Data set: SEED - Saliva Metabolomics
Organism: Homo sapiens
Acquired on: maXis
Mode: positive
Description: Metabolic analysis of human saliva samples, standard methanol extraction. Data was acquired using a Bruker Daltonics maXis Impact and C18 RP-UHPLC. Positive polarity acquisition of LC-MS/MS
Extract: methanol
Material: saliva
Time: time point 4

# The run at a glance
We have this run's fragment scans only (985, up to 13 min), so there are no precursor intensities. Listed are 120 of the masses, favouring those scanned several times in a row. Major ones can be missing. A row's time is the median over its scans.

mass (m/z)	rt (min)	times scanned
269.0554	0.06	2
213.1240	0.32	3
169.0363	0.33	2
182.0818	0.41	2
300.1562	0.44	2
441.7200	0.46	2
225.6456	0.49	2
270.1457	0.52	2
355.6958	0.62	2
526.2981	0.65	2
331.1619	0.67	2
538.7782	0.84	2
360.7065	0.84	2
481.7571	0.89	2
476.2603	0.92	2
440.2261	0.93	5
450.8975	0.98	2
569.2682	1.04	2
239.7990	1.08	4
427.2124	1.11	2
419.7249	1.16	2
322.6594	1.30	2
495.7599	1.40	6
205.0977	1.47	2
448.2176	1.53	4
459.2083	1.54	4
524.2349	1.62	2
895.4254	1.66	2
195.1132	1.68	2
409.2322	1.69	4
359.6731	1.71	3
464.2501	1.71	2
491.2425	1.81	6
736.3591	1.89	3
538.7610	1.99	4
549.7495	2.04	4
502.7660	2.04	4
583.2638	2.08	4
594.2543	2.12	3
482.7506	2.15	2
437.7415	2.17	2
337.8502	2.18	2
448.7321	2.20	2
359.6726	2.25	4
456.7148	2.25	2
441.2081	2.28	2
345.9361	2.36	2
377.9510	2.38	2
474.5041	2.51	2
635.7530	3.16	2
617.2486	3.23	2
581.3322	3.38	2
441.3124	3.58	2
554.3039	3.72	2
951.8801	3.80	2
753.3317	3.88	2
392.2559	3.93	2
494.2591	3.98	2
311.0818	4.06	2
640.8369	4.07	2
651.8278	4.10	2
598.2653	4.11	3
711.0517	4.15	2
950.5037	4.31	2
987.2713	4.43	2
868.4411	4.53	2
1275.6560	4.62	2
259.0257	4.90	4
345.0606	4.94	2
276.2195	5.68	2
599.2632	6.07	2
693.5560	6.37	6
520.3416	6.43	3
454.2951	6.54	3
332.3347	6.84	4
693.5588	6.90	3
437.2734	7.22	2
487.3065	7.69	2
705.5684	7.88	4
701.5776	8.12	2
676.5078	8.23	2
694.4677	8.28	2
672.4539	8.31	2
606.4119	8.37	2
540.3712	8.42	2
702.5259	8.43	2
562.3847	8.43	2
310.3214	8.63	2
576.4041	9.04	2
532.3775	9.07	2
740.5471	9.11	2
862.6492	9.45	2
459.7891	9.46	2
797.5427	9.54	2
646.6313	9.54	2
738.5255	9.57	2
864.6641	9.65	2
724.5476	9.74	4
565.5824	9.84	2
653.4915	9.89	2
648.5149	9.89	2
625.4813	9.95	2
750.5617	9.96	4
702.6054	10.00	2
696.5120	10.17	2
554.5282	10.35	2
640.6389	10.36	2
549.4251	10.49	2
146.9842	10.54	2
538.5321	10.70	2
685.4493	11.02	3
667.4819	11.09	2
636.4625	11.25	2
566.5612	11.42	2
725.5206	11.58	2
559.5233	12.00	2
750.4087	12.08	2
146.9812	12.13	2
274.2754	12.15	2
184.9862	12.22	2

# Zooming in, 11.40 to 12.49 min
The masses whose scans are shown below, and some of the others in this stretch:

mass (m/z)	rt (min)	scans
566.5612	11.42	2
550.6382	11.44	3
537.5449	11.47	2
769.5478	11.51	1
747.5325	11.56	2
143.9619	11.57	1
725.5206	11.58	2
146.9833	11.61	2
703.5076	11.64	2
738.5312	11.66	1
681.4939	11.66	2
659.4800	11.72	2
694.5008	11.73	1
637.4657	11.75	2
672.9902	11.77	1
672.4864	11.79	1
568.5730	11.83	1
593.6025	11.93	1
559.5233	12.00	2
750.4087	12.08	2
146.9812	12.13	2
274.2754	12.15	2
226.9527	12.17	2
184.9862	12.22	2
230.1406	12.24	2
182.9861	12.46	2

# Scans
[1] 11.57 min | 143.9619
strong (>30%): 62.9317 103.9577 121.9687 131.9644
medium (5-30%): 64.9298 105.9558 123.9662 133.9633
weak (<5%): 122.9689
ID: Reads as inorganic or metal-containing ion. Estimated probability 0.80.

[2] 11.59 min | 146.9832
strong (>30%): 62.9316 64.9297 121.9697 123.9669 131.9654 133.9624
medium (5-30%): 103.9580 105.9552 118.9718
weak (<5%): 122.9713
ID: Reads as inorganic or metal-containing ion. Estimated probability 0.80.

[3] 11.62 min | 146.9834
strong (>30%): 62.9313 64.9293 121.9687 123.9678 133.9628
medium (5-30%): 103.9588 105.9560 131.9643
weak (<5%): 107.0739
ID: Reads as inorganic or metal-containing ion. Estimated probability 0.80.

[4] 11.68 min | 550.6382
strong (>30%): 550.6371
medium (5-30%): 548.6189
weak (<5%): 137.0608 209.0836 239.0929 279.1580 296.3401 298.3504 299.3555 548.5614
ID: Reads as inorganic or metal-containing ion. This scan alone may not settle the call. Estimated probability 0.67.

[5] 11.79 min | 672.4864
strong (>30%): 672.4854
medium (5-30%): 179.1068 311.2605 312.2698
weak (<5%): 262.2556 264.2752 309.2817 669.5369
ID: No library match. Ranked ion formulas (unconfirmed): C40H66NO7+ 0.24.

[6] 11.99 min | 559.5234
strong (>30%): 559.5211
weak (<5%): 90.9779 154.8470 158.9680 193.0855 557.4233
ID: Composition C34H68N2NaO2+; not identified further. This ion alone may not settle the call.

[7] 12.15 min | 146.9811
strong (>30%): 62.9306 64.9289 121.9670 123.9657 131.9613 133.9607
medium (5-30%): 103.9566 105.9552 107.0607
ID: Reads as inorganic or metal-containing ion. Estimated probability 0.80.

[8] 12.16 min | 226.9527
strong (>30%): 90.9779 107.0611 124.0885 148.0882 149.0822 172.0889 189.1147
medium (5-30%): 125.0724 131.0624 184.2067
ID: Reads as salt cluster ion. This scan alone may not settle the call. Estimated probability 0.78.

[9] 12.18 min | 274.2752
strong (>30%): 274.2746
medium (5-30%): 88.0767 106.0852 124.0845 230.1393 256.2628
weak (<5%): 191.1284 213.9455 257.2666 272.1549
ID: Composition C16H36NO2+; not identified further. This scan alone may not settle the call.

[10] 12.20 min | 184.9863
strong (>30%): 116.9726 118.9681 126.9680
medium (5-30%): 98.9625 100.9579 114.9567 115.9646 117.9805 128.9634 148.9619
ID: Reads as inorganic or metal-containing ion. Estimated probability 0.80.

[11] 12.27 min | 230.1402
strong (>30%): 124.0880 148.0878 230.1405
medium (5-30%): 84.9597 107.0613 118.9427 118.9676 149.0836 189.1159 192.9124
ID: Best ion formula, uncertain: C12H16N5+.

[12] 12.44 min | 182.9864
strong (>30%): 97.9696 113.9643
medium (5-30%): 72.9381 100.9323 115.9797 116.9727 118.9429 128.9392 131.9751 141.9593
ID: Reads as inorganic or metal-containing ion. Estimated probability 0.80.

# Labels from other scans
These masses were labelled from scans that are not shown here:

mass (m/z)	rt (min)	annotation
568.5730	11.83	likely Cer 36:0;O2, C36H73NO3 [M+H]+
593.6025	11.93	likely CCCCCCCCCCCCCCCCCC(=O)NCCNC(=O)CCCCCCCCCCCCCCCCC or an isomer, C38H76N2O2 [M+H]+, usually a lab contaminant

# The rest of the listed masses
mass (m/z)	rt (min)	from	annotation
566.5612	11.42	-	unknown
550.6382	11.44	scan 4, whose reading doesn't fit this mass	unknown
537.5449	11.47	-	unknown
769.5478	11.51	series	likely an ethoxylated polymer, in a series 44.026 Da apart in neutral mass
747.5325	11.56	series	likely an ethoxylated polymer, in a series 44.026 Da apart in neutral mass
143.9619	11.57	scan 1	probably an inorganic or metal-containing ion
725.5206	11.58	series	likely an ethoxylated polymer, in a series 44.026 Da apart in neutral mass
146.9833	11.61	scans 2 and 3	probably an inorganic or metal-containing ion
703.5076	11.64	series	likely an ethoxylated polymer, in a series 44.026 Da apart in neutral mass
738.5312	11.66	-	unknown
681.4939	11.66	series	likely an ethoxylated polymer, in a series 44.026 Da apart in neutral mass
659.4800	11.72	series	likely an ethoxylated polymer, in a series 44.026 Da apart in neutral mass
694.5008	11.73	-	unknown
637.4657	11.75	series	likely an ethoxylated polymer, in a series 44.026 Da apart in neutral mass
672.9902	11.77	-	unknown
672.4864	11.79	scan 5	unknown
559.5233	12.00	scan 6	probably C34H68N2NaO2+
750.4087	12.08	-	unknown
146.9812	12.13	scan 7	probably an inorganic or metal-containing ion
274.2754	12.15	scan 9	probably C16H36NO2+
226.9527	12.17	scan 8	probably a salt cluster ion
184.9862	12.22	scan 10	probably an inorganic or metal-containing ion
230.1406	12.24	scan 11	tentatively C12H16N5+
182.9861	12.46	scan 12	probably an inorganic or metal-containing ion